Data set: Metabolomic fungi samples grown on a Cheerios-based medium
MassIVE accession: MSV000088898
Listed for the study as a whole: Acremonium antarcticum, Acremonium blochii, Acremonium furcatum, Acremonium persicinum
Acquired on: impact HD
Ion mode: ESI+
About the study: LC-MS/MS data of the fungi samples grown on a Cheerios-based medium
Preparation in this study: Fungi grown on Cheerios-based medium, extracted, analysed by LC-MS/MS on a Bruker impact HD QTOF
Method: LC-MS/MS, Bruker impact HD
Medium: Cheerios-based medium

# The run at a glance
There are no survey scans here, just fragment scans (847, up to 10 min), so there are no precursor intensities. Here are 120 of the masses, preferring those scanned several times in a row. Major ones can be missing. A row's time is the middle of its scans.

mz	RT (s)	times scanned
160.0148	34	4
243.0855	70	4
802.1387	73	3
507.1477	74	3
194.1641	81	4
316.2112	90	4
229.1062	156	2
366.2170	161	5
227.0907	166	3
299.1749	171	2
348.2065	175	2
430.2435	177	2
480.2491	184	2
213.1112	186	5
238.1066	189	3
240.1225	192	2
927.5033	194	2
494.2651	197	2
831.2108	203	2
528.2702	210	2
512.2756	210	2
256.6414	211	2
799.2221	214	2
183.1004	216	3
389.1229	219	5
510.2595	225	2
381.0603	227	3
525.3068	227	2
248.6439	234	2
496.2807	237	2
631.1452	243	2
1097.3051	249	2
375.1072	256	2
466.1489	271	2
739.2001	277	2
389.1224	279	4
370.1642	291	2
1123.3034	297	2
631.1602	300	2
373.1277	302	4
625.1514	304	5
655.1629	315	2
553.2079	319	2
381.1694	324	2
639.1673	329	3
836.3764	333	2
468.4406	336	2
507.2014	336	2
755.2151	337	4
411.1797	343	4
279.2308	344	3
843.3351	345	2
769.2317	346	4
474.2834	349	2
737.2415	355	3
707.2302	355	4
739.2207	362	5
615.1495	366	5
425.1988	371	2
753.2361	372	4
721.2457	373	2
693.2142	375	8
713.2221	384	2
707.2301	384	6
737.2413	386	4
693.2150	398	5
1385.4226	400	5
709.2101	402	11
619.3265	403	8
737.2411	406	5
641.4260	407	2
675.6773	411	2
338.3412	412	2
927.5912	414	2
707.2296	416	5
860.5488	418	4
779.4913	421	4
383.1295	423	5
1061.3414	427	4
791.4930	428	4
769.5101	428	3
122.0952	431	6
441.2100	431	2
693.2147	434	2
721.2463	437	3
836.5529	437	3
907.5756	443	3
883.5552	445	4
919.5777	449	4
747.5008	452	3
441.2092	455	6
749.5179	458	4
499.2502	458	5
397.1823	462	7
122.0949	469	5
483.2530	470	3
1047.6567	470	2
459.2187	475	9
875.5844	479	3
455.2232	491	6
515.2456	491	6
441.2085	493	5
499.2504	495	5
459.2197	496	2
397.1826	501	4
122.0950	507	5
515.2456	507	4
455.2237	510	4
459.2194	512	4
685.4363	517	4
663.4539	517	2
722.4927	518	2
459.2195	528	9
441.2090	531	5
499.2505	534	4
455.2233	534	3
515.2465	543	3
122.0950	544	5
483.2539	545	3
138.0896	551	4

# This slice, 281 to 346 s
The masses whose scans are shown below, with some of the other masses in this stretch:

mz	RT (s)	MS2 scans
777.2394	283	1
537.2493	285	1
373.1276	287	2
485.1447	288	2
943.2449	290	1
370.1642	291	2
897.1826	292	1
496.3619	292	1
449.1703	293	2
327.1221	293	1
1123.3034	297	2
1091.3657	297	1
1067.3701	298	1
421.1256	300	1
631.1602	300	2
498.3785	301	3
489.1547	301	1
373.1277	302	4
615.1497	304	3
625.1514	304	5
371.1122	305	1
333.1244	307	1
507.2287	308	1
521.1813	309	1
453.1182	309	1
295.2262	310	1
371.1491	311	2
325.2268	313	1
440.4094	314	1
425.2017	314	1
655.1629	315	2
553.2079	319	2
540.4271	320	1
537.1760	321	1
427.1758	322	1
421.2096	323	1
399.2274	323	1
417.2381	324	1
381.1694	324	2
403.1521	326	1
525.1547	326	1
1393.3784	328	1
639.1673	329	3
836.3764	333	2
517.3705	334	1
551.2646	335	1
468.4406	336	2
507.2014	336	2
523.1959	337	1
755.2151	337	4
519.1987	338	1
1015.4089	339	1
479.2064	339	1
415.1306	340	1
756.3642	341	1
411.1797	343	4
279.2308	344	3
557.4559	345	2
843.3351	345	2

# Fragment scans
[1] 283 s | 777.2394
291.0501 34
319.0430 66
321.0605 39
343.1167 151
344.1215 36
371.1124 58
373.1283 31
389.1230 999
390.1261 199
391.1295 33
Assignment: C40H41O16+; most likely C20H20O8 as [2M+H]+. No structure assigned. Another ion of the same compound would help confirm this.
Peak assignments:
389.1230 C20H21O8+
371.1124 C20H19O7+
343.1167 C19H19O6+
319.0430 C15H11O8+

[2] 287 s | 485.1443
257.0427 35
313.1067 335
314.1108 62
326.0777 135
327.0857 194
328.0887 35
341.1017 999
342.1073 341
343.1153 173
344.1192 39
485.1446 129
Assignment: Best ion formula, uncertain: C25H25O10+.
Peak assignments:
485.1446 precursor
343.1153 C19H19O6+
341.1017 C19H17O6+
327.0857 C18H15O6+
313.1067 C18H17O5+

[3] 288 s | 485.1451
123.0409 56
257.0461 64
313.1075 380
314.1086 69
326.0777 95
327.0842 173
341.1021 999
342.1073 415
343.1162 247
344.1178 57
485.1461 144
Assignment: Best ion formula, uncertain: C25H25O10+.
Peak assignments:
485.1461 precursor
343.1162 C19H19O6+
341.1021 C19H17O6+
327.0842 C18H15O6+
313.1075 C18H17O5+

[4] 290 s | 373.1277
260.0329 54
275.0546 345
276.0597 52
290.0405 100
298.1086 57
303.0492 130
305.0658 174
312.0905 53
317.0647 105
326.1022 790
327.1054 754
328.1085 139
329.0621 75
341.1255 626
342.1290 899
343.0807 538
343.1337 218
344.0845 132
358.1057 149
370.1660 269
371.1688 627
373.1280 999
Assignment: The ion is C20H21O7+. This scan alone may not settle the call. Some main peaks are unassigned, so the spectrum may be mixed.

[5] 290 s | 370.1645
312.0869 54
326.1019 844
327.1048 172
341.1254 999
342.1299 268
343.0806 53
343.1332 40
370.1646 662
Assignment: C21H24NO5+; most likely C21H23NO5 as [M+H]+. No structure assigned.
Peak assignments:
370.1646 precursor
326.1019 C18H16NO5+ (C3H8 lost)
312.0869 C17H14NO5+ (C4H10 lost)

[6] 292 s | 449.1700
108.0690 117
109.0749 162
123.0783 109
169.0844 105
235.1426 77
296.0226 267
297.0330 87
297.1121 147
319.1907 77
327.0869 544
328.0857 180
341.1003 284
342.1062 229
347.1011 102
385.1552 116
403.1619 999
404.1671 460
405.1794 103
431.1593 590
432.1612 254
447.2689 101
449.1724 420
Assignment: Best ion formula, uncertain: C25H25N2O6+.
Peak assignments:
449.1724 precursor
431.1593 C25H23N2O5+ (H2O lost)
405.1794 C24H25N2O4+ (CO2 lost)
403.1619 C24H23N2O4+ (CH2O2 lost)
385.1552 C24H21N2O3+ (CH2O2 + H2O lost)
347.1011 C20H15N2O4+
341.1003 C19H17O6+
327.0869 C18H15O6+
297.1121 C18H17O4+
235.1426 C13H19N2O2+
169.0844 C9H13O3+
109.0749 C6H9N2+

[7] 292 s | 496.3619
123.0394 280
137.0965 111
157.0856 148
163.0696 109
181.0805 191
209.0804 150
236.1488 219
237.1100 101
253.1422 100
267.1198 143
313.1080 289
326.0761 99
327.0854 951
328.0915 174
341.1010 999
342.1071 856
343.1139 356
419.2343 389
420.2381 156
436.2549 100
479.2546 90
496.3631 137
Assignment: The ion is C28H50NO6+. This scan alone may not settle the call. Some main peaks are unassigned, so the spectrum may be mixed.

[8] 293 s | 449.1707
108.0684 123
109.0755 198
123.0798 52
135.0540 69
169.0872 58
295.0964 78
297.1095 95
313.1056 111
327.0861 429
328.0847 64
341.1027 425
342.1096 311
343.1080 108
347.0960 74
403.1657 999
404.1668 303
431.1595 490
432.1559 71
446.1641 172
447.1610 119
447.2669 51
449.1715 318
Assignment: Best ion formula, uncertain: C25H25N2O6+.
Peak assignments:
449.1715 precursor
431.1595 C25H23N2O5+ (H2O lost)
403.1657 C24H23N2O4+ (CH2O2 lost)
342.1096 C22H16NO3+
341.1027 C19H17O6+
327.0861 C18H15O6+
313.1056 C18H17O5+
295.0964 C18H15O4+
135.0540 C7H7N2O+
123.0798 C8H11O+
109.0755 C6H9N2+

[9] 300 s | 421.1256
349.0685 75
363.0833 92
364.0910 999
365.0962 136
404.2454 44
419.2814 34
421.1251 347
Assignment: Tentatively COc1cc(C=C2Oc3c(ccc(OCC(C)=O)c3C)C2=O)cc(OC)c1OC (C22H22O7, [M+Na]+).
Candidates for C22H22O7 [M+Na]+, with the chance of each:
COc1cc(C=C2Oc3c(ccc(OCC(C)=O)c3C)C2=O)cc(OC)c1OC, p=0.55
none of these, p=0.45

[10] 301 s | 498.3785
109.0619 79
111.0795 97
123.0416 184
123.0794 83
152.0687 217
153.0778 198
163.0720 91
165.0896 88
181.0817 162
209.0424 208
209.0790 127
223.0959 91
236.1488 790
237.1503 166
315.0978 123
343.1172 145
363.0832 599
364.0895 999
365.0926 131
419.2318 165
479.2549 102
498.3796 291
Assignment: Best ion formula, uncertain: C28H52NO6+. Some main peaks are unassigned, so the spectrum may be mixed.

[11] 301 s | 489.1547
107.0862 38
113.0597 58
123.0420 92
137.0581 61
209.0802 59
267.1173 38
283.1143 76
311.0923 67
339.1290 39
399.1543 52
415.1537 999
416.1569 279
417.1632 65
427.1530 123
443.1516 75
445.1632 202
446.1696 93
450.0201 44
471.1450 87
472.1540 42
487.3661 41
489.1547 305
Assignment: Best ion formula, uncertain: C28H25O8+.
Peak assignments:
489.1547 precursor
471.1450 C28H23O7+ (H2O lost)
445.1632 C27H25O6+ (CO2 lost)
443.1516 C27H23O6+ (CH2O2 lost)
427.1530 C27H23O5+ (CH2O3 lost)
415.1537 C26H23O5+ (C2H2O3 lost)
311.0923 C18H15O5+
209.0802 C11H13O4+
137.0581 C8H9O2+
113.0597 C6H9O2+

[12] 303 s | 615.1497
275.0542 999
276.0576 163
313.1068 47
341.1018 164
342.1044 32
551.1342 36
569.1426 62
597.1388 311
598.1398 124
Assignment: Precursor loses H2O to 597.1388. Tentative formulas, best first: C31H31BrF3N2O3+ 0.40; C25H28FN2O15+ 0.40; C31H28NaO12+ 0.17. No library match.

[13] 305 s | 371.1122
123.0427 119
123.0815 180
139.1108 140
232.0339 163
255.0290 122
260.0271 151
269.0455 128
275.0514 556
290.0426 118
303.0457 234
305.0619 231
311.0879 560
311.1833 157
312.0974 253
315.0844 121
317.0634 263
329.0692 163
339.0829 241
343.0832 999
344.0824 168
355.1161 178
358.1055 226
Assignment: Best ion formula, uncertain: C20H19O7+.

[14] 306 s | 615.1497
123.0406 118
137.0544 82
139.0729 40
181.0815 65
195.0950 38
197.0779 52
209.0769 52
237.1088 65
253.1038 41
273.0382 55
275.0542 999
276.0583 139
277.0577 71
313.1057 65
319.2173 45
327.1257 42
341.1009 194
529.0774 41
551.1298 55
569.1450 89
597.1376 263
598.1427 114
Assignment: Best ion formula, uncertain: C33H27O12+. This scan alone may not settle the call.
Peak assignments:
597.1376 C33H25O11+ (H2O lost)
569.1450 C32H25O10+ (CH2O2 lost)
551.1298 C32H23O9+ (CH2O2 + H2O lost)
529.0774 C28H17O11+ (C5H10O lost)
341.1009 C19H17O6+
313.1057 C18H17O5+
275.0542 C14H11O6+
273.0382 C14H9O6+

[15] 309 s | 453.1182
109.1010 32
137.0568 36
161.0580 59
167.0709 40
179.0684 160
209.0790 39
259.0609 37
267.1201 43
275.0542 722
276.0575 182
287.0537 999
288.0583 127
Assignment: Best ion formula, uncertain: C24H21O9+.
Peak assignments:
287.0537 C15H11O6+
275.0542 C14H11O6+
179.0684 C10H11O3+
167.0709 C9H11O3+
161.0580 C10H9O2+

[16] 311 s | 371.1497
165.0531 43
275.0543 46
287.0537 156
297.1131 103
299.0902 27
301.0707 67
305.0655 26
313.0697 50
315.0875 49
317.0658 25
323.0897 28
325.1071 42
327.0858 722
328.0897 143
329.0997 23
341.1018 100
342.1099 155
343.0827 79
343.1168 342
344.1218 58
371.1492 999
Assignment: C21H23O6+; most likely C21H22O6 as [M+H]+. No structure assigned.
Peak assignments:
371.1492 precursor
343.1168 C19H19O6+ (C2H4 lost)
341.1018 C19H17O6+ (C2H6 lost)
327.0858 C18H15O6+ (C3H8 lost)
325.1071 C19H17O5+ (C2H6O lost)
315.0875 C17H15O6+ (C4H8 lost)
313.0697 C17H13O6+ (C4H10 lost)
301.0707 C16H13O6+ (C5H10 lost)
297.1131 C18H17O4+ (C3H6O2 lost)
287.0537 C15H11O6+ (C6H12 lost)
275.0543 C14H11O6+ (C7H12 lost)
165.0531 C9H9O3+
Candidates for C21H22O6 [M+H]+, with the chance of each:
CCC1=C(O)c2c(oc(-c3ccc(O)c(O)c3)cc2=O)C(CC)(CC)C1=O, p=0.43
none of these, p=0.57

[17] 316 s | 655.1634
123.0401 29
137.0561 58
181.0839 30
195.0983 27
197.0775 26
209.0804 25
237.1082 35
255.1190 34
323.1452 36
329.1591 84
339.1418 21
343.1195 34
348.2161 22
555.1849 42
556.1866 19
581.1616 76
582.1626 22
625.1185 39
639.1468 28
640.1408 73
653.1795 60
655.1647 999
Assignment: Precursor loses C2H2O3 to 581.1616. Formula: undetermined. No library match.

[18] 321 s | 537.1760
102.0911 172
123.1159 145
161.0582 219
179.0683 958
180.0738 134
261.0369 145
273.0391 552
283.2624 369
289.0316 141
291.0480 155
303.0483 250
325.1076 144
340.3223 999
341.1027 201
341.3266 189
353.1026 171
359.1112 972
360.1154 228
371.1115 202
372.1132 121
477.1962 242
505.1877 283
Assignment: C29H29O10+; most likely C29H28O10 as [M+H]+. No structure assigned.

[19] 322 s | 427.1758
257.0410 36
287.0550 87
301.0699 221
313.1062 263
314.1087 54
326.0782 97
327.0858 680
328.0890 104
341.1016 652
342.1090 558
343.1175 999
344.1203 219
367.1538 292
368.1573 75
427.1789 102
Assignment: C24H27O7+; most likely C24H26O7 as [M+H]+. No structure assigned.
Peak assignments:
427.1789 precursor
367.1538 C22H23O5+ (C2H4O2 lost)
343.1175 C19H19O6+ (C5H8O lost)
341.1016 C19H17O6+ (C5H10O lost)
327.0858 C18H15O6+
313.1062 C18H17O5+
301.0699 C16H13O6+
287.0550 C15H11O6+

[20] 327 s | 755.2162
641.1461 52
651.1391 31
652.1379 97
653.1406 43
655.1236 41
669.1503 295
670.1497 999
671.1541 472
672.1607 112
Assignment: Tentative formulas, best first: C32H39N2O19+ 0.10. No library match.

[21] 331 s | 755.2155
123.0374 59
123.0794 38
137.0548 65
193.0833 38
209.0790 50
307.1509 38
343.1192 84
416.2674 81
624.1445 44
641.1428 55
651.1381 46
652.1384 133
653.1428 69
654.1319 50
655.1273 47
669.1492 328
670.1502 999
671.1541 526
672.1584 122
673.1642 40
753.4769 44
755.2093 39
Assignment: Tentative formulas, best first: C32H39N2O19+ 0.18. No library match.

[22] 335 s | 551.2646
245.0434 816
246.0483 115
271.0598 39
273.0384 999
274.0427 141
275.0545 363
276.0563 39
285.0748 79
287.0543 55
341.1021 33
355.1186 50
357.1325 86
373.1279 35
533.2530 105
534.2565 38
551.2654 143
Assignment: Best ion formula, uncertain: C32H39O8+.
Peak assignments:
551.2654 precursor
533.2530 C32H37O7+ (H2O lost)
357.1325 C20H21O6+
355.1186 C20H19O6+
287.0543 C15H11O6+
285.0748 C16H13O5+
275.0545 C14H11O6+
273.0384 C14H9O6+
245.0434 C13H9O5+

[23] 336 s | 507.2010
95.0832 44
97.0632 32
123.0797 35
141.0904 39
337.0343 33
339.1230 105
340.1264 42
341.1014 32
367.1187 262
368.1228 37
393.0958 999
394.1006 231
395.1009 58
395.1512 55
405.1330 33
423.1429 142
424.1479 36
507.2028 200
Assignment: Tentative formulas, best first: C29H31O8+ 0.62. Under C29H31O8+: fragments: 423.1429 C24H23O7+, 395.1512 C23H23O6+, 393.0958 C22H17O7+, 367.1187 C21H19O6+, 339.1230 C20H19O5+. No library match.

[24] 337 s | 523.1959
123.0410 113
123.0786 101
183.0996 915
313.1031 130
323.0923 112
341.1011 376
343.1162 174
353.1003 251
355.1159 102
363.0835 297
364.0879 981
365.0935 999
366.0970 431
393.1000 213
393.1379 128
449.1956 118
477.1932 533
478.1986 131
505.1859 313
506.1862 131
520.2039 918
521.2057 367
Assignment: Best ion formula, uncertain: C29H31O9+.

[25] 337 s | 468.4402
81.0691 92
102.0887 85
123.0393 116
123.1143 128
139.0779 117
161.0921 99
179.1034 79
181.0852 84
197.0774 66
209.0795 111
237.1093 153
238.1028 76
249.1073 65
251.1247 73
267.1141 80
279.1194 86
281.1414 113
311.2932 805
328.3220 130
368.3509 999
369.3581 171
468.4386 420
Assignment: The ion is C29H58NO3+.
Peak assignments:
468.4386 precursor
368.3509 C23H46NO2+
328.3220 C20H42NO2+
311.2932 C20H39O2+
81.0691 C6H9+
Candidates for C29H57NO3 [M+H]+, with the chance of each:
CCCCCCCCCCCCCCCCCC(=O)OCCN1C(C)(C)CC(O)CC1(C)C, p=0.15
none of these, p=0.85

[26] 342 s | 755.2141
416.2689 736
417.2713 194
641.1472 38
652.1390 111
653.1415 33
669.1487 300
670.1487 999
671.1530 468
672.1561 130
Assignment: Tentative formulas, best first: C32H39N2O19+ 0.19. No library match.

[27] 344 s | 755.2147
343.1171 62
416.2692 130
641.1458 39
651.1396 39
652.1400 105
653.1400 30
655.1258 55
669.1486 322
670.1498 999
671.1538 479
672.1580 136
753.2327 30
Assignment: Tentative formulas, best first: C32H39N2O19+ 0.16. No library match.

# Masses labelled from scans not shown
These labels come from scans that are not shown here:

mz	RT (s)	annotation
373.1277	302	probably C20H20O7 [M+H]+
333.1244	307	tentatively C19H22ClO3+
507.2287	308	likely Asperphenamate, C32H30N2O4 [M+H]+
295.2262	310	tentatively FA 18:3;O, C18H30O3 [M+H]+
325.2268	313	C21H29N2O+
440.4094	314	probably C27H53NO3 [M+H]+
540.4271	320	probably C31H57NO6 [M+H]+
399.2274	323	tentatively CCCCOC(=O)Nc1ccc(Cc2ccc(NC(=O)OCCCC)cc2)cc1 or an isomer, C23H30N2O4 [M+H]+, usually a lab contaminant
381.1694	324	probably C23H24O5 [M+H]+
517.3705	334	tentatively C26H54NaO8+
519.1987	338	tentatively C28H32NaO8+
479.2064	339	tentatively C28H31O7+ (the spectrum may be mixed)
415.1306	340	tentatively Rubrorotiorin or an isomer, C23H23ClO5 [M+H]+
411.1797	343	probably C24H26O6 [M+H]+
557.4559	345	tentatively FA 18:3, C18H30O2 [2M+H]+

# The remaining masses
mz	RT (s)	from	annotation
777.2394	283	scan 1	probably C20H20O8 [2M+H]+
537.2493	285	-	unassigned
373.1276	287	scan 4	probably C20H21O7+ (the spectrum may be mixed)
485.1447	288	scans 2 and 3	tentatively C25H25O10+
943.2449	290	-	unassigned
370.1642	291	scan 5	probably C21H23NO5 [M+H]+
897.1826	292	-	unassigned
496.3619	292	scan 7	probably C28H50NO6+ (the spectrum may be mixed)
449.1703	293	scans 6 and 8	tentatively C25H25N2O6+
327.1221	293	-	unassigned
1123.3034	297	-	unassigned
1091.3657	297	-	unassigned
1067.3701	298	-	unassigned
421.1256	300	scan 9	tentatively COc1cc(C=C2Oc3c(ccc(OCC(C)=O)c3C)C2=O)cc(OC)c1OC, C22H22O7 [M+Na]+
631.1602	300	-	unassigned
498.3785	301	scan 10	tentatively C28H52NO6+ (the spectrum may be mixed)
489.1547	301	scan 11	tentatively C28H25O8+
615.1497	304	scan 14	tentatively C33H27O12+
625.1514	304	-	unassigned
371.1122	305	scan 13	tentatively C20H19O7+
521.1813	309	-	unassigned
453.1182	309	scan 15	tentatively C24H21O9+
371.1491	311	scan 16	probably C21H22O6 [M+H]+
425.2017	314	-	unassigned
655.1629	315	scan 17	unassigned
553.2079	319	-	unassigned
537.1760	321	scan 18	probably C29H28O10 [M+H]+
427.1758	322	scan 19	probably C24H26O7 [M+H]+
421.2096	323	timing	probably [M+Na]+ of the molecule that gives 399.2274 (tentatively CCCCOC(=O)Nc1ccc(Cc2ccc(NC(=O)OCCCC)cc2)cc1 or an isomer), usually a lab contaminant
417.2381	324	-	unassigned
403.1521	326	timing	probably [M+Na]+ of the molecule that gives 381.1694 (C23H24O5)
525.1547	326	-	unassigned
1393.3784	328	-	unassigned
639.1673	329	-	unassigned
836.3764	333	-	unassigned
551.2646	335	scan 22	tentatively C32H39O8+
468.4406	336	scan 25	C29H58NO3+
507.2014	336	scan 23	unassigned
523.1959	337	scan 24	tentatively C29H31O9+
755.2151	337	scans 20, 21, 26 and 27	unassigned
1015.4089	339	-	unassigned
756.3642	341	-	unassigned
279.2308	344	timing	probably [M+H]+ of the molecule that gives 557.4559 (tentatively FA 18:3)
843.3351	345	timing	probably [2M+Na]+ of the molecule that gives 411.1797 (C24H26O6)

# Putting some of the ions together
- At 323 s, 2 masses probably come from one molecule, tentatively CCCCOC(=O)Nc1ccc(Cc2ccc(NC(=O)OCCCC)cc2)cc1 or an isomer (C23H30N2O4), usually a lab contaminant: 399.2274 [M+H]+ and 421.2096 [M+Na]+.
- At 324 s, 2 masses probably come from one molecule, C23H24O5: 381.1694 [M+H]+ and 403.1521 [M+Na]+.
- At 343 s, 2 masses probably come from one molecule, C24H26O6: 411.1797 [M+H]+ and 843.3351 [2M+Na]+.
- At 345 s, 2 masses probably come from one molecule, tentatively FA 18:3 (C18H30O2): 557.4559 [2M+H]+ and 279.2308 [M+H]+.